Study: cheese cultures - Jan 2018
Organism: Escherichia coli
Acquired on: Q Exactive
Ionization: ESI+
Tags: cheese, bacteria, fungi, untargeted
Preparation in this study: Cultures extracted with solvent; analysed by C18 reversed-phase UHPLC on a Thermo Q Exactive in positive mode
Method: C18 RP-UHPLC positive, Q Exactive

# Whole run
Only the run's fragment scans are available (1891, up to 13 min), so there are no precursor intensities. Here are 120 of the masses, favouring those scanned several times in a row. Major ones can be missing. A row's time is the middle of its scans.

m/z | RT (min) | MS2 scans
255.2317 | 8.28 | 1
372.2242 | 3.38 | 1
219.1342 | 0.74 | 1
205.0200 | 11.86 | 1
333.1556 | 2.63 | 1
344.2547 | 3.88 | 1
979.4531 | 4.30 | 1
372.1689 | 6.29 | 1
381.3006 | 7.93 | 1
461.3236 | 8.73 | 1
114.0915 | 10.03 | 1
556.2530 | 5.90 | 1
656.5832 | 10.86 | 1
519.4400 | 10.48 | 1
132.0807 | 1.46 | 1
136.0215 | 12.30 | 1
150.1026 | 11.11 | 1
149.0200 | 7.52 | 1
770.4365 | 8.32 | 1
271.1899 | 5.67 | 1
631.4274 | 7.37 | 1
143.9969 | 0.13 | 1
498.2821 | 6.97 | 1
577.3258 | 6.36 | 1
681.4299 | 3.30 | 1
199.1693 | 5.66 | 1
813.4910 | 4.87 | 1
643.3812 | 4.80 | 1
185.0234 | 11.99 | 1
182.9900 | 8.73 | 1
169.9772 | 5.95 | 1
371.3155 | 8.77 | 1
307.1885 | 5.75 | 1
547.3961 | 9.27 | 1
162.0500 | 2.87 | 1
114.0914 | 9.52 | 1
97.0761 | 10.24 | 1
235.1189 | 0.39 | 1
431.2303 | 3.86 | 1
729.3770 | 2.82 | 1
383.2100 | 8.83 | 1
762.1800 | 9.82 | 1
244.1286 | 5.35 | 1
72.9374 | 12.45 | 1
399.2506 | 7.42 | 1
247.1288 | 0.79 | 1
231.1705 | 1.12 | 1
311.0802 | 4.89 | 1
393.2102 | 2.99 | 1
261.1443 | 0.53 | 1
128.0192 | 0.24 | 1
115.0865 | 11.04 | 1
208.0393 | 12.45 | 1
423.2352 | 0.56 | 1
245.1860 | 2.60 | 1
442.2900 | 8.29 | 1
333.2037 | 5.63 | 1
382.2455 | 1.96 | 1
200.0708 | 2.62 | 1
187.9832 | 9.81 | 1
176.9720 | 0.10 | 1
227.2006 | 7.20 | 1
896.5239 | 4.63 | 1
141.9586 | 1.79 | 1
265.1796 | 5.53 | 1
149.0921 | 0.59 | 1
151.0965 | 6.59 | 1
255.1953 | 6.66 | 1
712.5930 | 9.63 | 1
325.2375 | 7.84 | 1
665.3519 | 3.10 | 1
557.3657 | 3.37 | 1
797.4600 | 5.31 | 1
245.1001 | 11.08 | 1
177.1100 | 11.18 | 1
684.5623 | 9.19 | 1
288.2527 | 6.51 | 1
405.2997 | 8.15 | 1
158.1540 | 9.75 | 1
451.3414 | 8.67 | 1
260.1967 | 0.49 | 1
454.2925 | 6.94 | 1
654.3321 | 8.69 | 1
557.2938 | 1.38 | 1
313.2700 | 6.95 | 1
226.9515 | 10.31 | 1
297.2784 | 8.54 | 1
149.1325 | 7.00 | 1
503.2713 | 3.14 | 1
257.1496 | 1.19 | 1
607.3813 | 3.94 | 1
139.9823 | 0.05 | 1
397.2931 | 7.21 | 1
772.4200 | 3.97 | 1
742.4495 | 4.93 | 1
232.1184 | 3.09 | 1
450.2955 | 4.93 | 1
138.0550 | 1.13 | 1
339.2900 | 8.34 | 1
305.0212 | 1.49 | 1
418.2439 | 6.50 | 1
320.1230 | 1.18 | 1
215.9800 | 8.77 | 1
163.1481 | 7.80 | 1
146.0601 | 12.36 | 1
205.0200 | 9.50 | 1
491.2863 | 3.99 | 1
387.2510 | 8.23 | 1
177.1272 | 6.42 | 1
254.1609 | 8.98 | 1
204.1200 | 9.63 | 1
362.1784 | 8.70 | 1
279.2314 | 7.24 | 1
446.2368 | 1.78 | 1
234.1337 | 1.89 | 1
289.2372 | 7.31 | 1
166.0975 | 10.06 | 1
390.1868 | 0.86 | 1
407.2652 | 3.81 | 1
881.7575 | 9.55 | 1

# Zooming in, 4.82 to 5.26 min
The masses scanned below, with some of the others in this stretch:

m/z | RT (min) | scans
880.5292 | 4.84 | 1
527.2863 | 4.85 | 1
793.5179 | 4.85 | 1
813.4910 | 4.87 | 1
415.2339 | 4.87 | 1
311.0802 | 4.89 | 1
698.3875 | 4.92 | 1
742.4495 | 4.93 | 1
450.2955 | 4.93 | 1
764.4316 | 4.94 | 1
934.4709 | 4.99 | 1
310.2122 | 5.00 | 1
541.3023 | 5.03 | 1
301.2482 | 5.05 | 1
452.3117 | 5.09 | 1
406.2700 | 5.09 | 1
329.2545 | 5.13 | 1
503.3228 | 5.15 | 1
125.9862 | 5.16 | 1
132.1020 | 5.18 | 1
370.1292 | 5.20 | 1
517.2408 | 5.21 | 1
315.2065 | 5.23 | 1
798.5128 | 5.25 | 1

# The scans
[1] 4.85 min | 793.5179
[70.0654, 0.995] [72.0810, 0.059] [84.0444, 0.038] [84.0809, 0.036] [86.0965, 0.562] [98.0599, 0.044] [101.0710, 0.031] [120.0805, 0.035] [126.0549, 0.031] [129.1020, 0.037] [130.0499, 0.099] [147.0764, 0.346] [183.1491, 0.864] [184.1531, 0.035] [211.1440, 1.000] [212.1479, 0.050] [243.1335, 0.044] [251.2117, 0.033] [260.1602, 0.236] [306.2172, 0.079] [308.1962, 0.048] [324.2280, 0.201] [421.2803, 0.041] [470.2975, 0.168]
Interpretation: Likely formula C39H68N8O9 ([M+H]+, ion C39H69N8O9+). Class: Polypeptides.
Fragment ions:
70.0654 C4H8N+
72.0810 C4H10N+
86.0965 C5H12N+
98.0599 C5H8NO+
130.0499 C5H8NO3+
147.0764 C5H11N2O3+
183.1491 C10H19N2O+
211.1440 C11H19N2O2+
243.1335 C11H19N2O4+
260.1602 C11H22N3O4+
306.2172 C17H28N3O2+
308.1962 C16H26N3O3+
324.2280 C17H30N3O3+
470.2975 C22H40N5O6+

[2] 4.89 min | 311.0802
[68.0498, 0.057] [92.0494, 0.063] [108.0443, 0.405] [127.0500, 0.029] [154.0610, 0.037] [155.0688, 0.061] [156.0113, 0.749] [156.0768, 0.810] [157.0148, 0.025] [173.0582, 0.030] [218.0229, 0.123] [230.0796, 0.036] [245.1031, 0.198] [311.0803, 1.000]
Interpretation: Putatively Sulfadimethoxine (C12H14N4O4S, [M+H]+): COc1cc(NS(=O)(=O)c2ccc(N)cc2)nc(OC)n1 The spectrum does not separate it from Sulfadoxine (COc1ncnc(NS(=O)(=O)c2ccc(N)cc2)c1OC).
Fragment ions:
92.0494 C6H6N+
108.0443 C6H6NO+
127.0500 C5H7N2O2+ (loss of C7H8N2O2S)
154.0610 C6H8N3O2+ (loss of C6H7NO2S)
156.0113 C6H6NO2S+ (loss of C6H9N3O2)
156.0768 C6H10N3O2+ (loss of C6H5NO2S)
218.0229 C6H8N3O4S+ (loss of C6H7N)
245.1031 C12H13N4O2+ (loss of H2O2S)
311.0803 C12H15N4O4S+ (precursor)

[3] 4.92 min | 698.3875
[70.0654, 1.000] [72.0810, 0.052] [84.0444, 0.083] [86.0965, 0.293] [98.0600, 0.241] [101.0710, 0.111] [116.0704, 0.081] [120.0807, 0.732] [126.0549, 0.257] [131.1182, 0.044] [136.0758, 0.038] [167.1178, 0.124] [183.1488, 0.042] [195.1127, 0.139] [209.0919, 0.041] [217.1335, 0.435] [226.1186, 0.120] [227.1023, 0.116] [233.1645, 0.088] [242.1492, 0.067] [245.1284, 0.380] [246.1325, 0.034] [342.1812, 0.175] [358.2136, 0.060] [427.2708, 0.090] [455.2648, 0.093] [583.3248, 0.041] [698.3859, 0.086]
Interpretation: Likely formula C35H51N7O8 ([M+H]+, ion C35H52N7O8+).
Structure candidates for C35H51N7O8 [M+H]+, most likely first:
CC(C)CC(NC(=O)C(Cc1ccccc1)NC(=O)C1CCCN1C(=O)C1CCCN1)C(=O)NC(CCC(N)=O)C(=O)N1CCCC1C(=O)O (in silico) 11%
CCC(C)C(NC(=O)C(Cc1ccccc1)NC(=O)C1CCCN1C(=O)C1CCCN1)C(=O)NC(CCC(N)=O)C(=O)N1CCCC1C(=O)O (in silico) 4%
something else 85%
Fragment ions:
70.0654 C4H8N+
72.0810 C4H10N+
84.0444 C4H6NO+
86.0965 C5H12N+
98.0600 C5H8NO+
101.0710 C4H9N2O+
116.0704 C5H10NO2+
120.0807 C8H10N+
126.0549 C6H8NO2+
131.1182 C6H15N2O+
167.1178 C9H15N2O+
183.1488 C10H19N2O+
195.1127 C10H15N2O2+
209.0919 C10H13N2O3+
217.1335 C13H17N2O+
226.1186 C10H16N3O3+
227.1023 C10H15N2O4+
233.1645 C14H21N2O+
242.1492 C11H20N3O3+
245.1284 C14H17N2O2+
342.1812 C19H24N3O3+
698.3859 C35H52N7O8+ (precursor)

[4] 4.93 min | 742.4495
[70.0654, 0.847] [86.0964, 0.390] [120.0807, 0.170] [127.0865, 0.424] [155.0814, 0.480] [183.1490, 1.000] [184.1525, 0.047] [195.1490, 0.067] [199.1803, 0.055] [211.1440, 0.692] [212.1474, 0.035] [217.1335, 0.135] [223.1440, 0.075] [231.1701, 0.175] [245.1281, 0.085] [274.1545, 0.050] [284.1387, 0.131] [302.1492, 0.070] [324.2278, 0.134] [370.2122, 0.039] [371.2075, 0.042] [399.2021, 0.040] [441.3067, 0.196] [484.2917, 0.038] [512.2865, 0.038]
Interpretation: Likely formula C38H59N7O8 ([M+H]+, ion C38H60N7O8+). Class: Polypeptides.
Structure candidates for C38H59N7O8 [M+H]+, most likely first:
CCC(C)C(NC(=O)C(NC(=O)C1CCCN1C(=O)C(Cc1ccccc1)NC(=O)C1CCCN1C(=O)CN)C(C)CC)C(=O)NC(C(=O)O)C(C)C 48%
CCC(C)C(NC(=O)C1CCCN1C(=O)C(Cc1ccccc1)NC(=O)C1CCCN1C(=O)CN)C(=O)NC(CC(C)C)C(=O)NC(C(=O)O)C(C)C 12%
something else 40%
Fragment ions:
70.0654 C4H8N+
86.0964 C5H12N+
120.0807 C8H10N+
127.0865 C6H11N2O+
155.0814 C7H11N2O2+
183.1490 C10H19N2O+
195.1490 C11H19N2O+
199.1803 C11H23N2O+
211.1440 C11H19N2O2+
217.1335 C13H17N2O+
223.1440 C12H19N2O2+
231.1701 C11H23N2O3+
245.1281 C14H17N2O2+
274.1545 C15H20N3O2+
284.1387 C16H18N3O2+
302.1492 C16H20N3O3+
324.2278 C17H30N3O3+
441.3067 C22H41N4O5+

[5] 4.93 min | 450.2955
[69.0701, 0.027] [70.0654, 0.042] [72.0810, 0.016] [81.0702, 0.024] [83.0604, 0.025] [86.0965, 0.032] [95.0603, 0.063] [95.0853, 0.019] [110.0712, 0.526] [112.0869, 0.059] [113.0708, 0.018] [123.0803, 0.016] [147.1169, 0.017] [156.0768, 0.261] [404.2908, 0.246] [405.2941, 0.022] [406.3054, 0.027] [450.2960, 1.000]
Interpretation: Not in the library, but it fragments like FA 18:2 amide of histidine offset by +31.9898 = +O2. That gives C24H39N3O5 ([M+H]+). The link is tentative.
Fragment ions:
81.0702 C6H9+
83.0604 C4H7N2+
95.0603 C5H7N2+
95.0853 C7H11+
110.0712 C5H8N3+
112.0869 C5H10N3+
156.0768 C6H10N3O2+
404.2908 C23H38N3O3+ (loss of CH2O2)
450.2960 C24H40N3O5+ (precursor)

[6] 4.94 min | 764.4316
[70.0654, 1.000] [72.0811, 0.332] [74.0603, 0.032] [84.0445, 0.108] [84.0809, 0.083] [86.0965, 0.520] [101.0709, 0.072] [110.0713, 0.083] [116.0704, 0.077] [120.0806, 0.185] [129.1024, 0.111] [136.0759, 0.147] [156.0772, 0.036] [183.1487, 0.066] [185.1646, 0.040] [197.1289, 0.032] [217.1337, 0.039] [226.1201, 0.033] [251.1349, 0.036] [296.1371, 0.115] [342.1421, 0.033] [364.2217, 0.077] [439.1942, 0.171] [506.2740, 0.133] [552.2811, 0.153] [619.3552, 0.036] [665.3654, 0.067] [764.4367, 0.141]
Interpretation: Elutes with scan 4, and together they fit one molecule, C38H59N7O8, as [M+H]+ there and [M+Na]+ here. The ion is then C38H59N7NaO8+.
Fragment ions:
70.0654 C4H8N+
72.0811 C4H10N+
84.0445 C4H6NO+
84.0809 C5H10N+
86.0965 C5H12N+
101.0709 C4H9N2O+
110.0713 C5H8N3+
116.0704 C5H10NO2+
120.0806 C8H10N+
129.1024 C6H13N2O+
136.0759 C8H10NO+
183.1487 C10H19N2O+
296.1371 C15H19N3NaO2+
764.4367 C38H59N7NaO8+ (precursor)

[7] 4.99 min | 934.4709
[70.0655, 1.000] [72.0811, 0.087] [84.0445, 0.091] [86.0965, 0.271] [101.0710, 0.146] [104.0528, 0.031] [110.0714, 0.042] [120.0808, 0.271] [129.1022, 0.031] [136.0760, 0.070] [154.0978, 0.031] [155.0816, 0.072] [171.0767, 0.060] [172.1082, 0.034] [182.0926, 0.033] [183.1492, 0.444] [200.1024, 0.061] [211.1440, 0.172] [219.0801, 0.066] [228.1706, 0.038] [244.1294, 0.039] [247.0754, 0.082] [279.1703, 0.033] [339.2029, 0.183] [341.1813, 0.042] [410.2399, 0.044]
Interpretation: [M+H]+ of C43H67N9O12S; a weak lead is CCC(C)C(NC(=O)C1CCCN1C(=O)C(CCSC)NC(=O)C(N)CC(=O)O)C(=O)NC(CCC(N)=O)C(=O)NC(C)C(=O)NC(Cc1ccccc1)C(=O)NC(CC(C)C)C(=O)O or something close to it.
Fragment ions:
70.0655 C4H8N+
72.0811 C4H10N+
84.0445 C4H6NO+
86.0965 C5H12N+
101.0710 C4H9N2O+
110.0714 C5H8N3+
120.0808 C8H10N+
136.0760 C8H10NO+
155.0816 C7H11N2O2+
171.0767 C7H11N2O3+
183.1492 C10H19N2O+
200.1024 C8H14N3O3+

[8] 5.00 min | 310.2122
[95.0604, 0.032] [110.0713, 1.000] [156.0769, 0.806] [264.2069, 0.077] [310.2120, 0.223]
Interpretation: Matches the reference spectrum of C10:0 N-Acyl Histidine. Formula C16H27N3O3, ion [M+H]+, structure C(Cc1c[nH]cn1)(NC(=O)CCCCCCCCC)C(=O)O. The isomer His-C10:0 (CCCCCCCCCC(=O)NC(Cc1ncc[nH]1)C(=O)O) fits about as well.
Fragment ions:
95.0604 C5H7N2+
110.0713 C5H8N3+
156.0769 C6H10N3O2+ (loss of C10H18O)
264.2069 C15H26N3O+ (loss of CH2O2)
310.2120 C16H28N3O3+ (precursor)

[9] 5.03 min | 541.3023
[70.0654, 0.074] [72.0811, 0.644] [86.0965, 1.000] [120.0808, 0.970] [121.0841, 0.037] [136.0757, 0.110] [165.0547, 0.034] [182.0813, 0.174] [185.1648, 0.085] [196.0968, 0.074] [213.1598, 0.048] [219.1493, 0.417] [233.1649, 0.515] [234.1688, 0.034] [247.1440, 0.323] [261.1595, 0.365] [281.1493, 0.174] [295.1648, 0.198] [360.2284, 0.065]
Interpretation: Likely formula C29H40N4O6 ([M+H]+, ion C29H41N4O6+).
Structure candidates for C29H40N4O6 [M+H]+, most likely first:
CCC(C)C(N)C(=O)NC(Cc1ccccc1)C(=O)NC(C(=O)NC(Cc1ccc(O)cc1)C(=O)O)C(C)C (in silico) 17%
something else 83%
Fragment ions:
70.0654 C4H8N+
72.0811 C4H10N+
86.0965 C5H12N+
120.0808 C8H10N+
136.0757 C8H10NO+
182.0813 C9H12NO3+
185.1648 C10H21N2O+
196.0968 C10H14NO3+
213.1598 C11H21N2O2+
219.1493 C13H19N2O+
233.1649 C14H21N2O+
247.1440 C14H19N2O2+
261.1595 C15H21N2O2+
281.1493 C14H21N2O4+
295.1648 C15H23N2O4+
360.2284 C20H30N3O3+ (loss of C9H11NO3)

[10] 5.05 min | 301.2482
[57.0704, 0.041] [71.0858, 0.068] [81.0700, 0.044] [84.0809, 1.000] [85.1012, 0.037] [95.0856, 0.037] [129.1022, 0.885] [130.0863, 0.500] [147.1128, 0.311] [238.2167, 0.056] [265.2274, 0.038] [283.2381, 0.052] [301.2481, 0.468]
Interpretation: Lys-C10:0, C16H32N2O3, [M+H]+, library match (level 2). SMILES CCCCCCCCCC(=O)NC(CCCCN)C(=O)O The isomer C10:0 N-Acyl Lysine (CCCCCCCCCC(=O)NCCCCC(N)C(=O)O) fits about as well.
Fragment ions:
57.0704 C4H9+
71.0858 C5H11+
81.0700 C6H9+
84.0809 C5H10N+
85.1012 C6H13+
95.0856 C7H11+
129.1022 C6H13N2O+ (loss of C10H20O2)
130.0863 C6H12NO2+ (loss of C10H21NO)
147.1128 C6H15N2O2+ (loss of C10H18O)
238.2167 C15H28NO+ (loss of CH5NO2)
265.2274 C16H29N2O+ (loss of 2 H2O)
283.2381 C16H31N2O2+ (loss of H2O)
301.2481 C16H33N2O3+ (precursor)

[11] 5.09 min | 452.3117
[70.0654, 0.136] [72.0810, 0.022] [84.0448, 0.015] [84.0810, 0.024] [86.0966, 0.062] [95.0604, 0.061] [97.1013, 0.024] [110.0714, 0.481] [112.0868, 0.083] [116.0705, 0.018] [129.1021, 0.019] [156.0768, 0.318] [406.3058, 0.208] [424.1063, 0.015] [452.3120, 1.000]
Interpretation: Tentative composition C24H42N3O5+.
Structure candidates for C24H41N3O5 [M+H]+, most likely first:
O=C(O)CCCCCCCCCCCCCCCCC(=O)NC(Cc1cnc[nH]1)C(=O)O (in silico) 21%
something else 79%
Fragment ions:
70.0654 C4H8N+
72.0810 C4H10N+
84.0810 C5H10N+
86.0966 C5H12N+
95.0604 C5H7N2+
97.1013 C7H13+
110.0714 C5H8N3+
112.0868 C5H10N3+
156.0768 C6H10N3O2+
406.3058 C23H40N3O3+ (loss of CH2O2)
452.3120 C24H42N3O5+ (precursor)

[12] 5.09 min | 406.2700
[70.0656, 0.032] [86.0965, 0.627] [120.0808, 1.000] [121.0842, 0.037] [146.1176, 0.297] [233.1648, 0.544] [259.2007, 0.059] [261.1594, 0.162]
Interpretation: Likely formula C22H35N3O4 ([M+H]+, ion C22H36N3O4+). Class: Polypeptides.
Fragment ions:
86.0965 C5H12N+
120.0808 C8H10N+
146.1176 C7H16NO2+
233.1648 C14H21N2O+ (loss of C8H15NO3)
259.2007 C13H27N2O3+ (loss of C9H9NO)
261.1594 C15H21N2O2+ (loss of C7H15NO2)

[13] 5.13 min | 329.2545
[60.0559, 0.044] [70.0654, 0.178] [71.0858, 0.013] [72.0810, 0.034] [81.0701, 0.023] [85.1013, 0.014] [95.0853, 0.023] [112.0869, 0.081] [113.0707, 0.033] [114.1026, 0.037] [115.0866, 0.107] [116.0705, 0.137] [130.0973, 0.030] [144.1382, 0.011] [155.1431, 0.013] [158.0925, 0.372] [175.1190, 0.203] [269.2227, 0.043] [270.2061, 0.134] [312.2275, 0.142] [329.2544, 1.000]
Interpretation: Putatively C10:0 N-Acyl Arginine (C16H32N4O3, [M+H]+): C(CCCN=C(N)N)(NC(=O)CCCCCCCCC)C(=O)O.
Fragment ions:
70.0654 C4H8N+
71.0858 C5H11+ (piece *CCCCC)
72.0810 C4H10N+
81.0701 C6H9+
85.1013 C6H13+ (piece *CCCCCC)
95.0853 C7H11+
112.0869 C5H10N3+
113.0707 C5H9N2O+
114.1026 C5H12N3+
115.0866 C5H11N2O+
116.0705 C5H10NO2+
130.0973 C5H12N3O+ (loss of C11H21NO2)
155.1431 C10H19O+ (piece *C(=O)CCCCCCCCC)
158.0925 C6H12N3O2+ (piece *C(CCCN=C(N)N)C(=O)O)
175.1190 C6H15N4O2+ (piece *NC(CCCN=C(N)N)C(=O)O)
269.2227 C15H29N2O2+ (loss of CH4N2O)
270.2061 C15H28NO3+ (piece *CCCC(NC(=O)CCCCCCCCC)C(=O)O)
312.2275 C16H30N3O3+ (loss of NH3)
329.2544 C16H33N4O3+ (precursor)

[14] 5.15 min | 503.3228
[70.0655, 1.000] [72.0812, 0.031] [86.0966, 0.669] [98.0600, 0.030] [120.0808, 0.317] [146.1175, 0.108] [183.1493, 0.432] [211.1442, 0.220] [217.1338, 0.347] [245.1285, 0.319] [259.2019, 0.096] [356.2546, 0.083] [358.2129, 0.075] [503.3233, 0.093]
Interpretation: Likely formula C27H42N4O5 ([M+H]+, ion C27H43N4O5+). Class: Polypeptides.
Fragment ions:
70.0655 C4H8N+
86.0966 C5H12N+
120.0808 C8H10N+
146.1175 C7H16NO2+
183.1493 C10H19N2O+
211.1442 C11H19N2O2+
217.1338 C13H17N2O+
245.1285 C14H17N2O2+
259.2019 C13H27N2O3+
356.2546 C18H34N3O4+ (loss of C9H9NO)
358.2129 C20H28N3O3+ (loss of C7H15NO2)
503.3233 C27H43N4O5+ (precursor)

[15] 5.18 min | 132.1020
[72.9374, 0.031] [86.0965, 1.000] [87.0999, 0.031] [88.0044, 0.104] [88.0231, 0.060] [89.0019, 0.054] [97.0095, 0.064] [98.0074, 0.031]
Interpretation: Likely formula C6H13NO2 ([M+H]+, ion C6H14NO2+). Class: Carboxylic acids and derivatives.
Structure candidates for C6H13NO2 [M+H]+, most likely first:
Leucine, CC(C)CC(N)C(=O)O 8%
Isoleucine, CCC(C)C(N)C(=O)O 6%
Norleucine, CCCCC(N)C(=O)O 4%
something else 82%
Fragment ions:
86.0965 C5H12N+ (loss of CH2O2)

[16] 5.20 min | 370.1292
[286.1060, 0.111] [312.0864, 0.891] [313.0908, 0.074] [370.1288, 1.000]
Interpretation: Ranked ion formulas (unconfirmed): C20H20NO6+ 0.52. The first would be C20H19NO6 as [M+H]+. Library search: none.

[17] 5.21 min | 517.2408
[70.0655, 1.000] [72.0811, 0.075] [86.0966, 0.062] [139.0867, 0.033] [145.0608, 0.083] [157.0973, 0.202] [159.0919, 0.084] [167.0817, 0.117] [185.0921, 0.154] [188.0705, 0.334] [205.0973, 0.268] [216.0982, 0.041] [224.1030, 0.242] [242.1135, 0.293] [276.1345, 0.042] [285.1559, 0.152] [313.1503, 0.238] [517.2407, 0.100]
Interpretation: Likely formula C24H32N6O7 ([M+H]+, ion C24H33N6O7+). Class: Polypeptides.
Structure candidates for C24H32N6O7 [M+H]+, most likely first:
CC(NC(=O)CNC(=O)C(CO)NC(=O)C1CCCN1)C(=O)NC(Cc1c[nH]c2ccccc12)C(=O)O (in silico) 23%
something else 77%
Fragment ions:
70.0655 C4H8N+
72.0811 C4H10N+
86.0966 C5H12N+
145.0608 C5H9N2O3+
157.0973 C7H13N2O2+
159.0919 C10H11N2+
167.0817 C8H11N2O2+
185.0921 C8H13N2O3+
188.0705 C11H10NO2+
205.0973 C11H13N2O2+
216.0982 C8H14N3O4+
224.1030 C10H14N3O3+
242.1135 C10H16N3O4+
276.1345 C14H18N3O3+
285.1559 C12H21N4O4+
313.1503 C13H21N4O5+
517.2407 C24H33N6O7+ (precursor)

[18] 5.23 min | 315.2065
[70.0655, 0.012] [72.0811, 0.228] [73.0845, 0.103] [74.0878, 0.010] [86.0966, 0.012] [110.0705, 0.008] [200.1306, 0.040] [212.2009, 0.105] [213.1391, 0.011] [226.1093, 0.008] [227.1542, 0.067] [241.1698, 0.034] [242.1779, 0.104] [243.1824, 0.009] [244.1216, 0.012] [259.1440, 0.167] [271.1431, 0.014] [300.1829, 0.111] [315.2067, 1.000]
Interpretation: Tentative composition C19H27N2O2+.
Fragment ions:
70.0655 C4H8N+
72.0811 C4H10N+
86.0966 C5H12N+
200.1306 C13H16N2+•
213.1391 C14H17N2+ (loss of C5H10O2)
227.1542 C15H19N2+ (loss of C4H8O2)
241.1698 C16H21N2+ (loss of C3H6O2)
242.1779 C16H22N2+•
259.1440 C15H19N2O2+ (loss of C4H8)
271.1431 C16H19N2O2+ (loss of C3H8)
300.1829 C18H24N2O2+•
315.2067 C19H27N2O2+ (precursor)

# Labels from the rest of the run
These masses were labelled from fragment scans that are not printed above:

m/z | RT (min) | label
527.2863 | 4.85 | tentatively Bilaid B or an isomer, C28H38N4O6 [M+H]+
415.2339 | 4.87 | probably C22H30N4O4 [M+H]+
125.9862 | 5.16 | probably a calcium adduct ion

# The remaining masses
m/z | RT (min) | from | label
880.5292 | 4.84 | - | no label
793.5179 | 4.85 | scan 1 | probably C39H68N8O9 [M+H]+
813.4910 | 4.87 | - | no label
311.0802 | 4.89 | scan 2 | putatively Sulfadimethoxine or an isomer, C12H14N4O4S [M+H]+, often an added standard
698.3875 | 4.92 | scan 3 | probably C35H51N7O8 [M+H]+
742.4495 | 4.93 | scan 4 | probably C38H59N7O8 [M+H]+
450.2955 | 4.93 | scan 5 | probably C24H39N3O5 [M+H]+
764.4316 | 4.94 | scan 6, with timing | probably [M+Na]+ of the molecule that gives 742.4495 (C38H59N7O8)
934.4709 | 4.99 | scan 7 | tentatively CCC(C)C(NC(=O)C1CCCN1C(=O)C(CCSC)NC(=O)C(N)CC(=O)O)C(=O)NC(CCC(N)=O)C(=O)NC(C)C(=O)NC(Cc1ccccc1)C(=O)NC(CC(C)C)C(=O)O or an isomer, C43H67N9O12S [M+H]+
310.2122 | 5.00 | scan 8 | putatively C10:0 N-Acyl Histidine or an isomer, C16H27N3O3 [M+H]+
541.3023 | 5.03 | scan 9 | probably C29H40N4O6 [M+H]+
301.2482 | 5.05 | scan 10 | putatively Lys-C10:0 or an isomer, C16H32N2O3 [M+H]+
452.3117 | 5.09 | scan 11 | tentatively C24H42N3O5+
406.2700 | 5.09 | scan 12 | probably C22H35N3O4 [M+H]+
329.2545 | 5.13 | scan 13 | putatively C10:0 N-Acyl Arginine, C16H32N4O3 [M+H]+
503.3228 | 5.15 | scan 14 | probably C27H42N4O5 [M+H]+
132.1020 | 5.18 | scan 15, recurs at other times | probably C6H13NO2 [M+H]+ (perhaps background, or a peak's tail)
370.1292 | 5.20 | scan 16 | no label
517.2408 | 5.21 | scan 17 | probably C24H32N6O7 [M+H]+
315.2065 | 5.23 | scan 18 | tentatively C19H27N2O2+
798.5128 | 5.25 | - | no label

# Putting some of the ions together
- At 4.93 min, 2 masses probably come from one molecule, C38H59N7O8: 742.4495 [M+H]+ and 764.4316 [M+Na]+.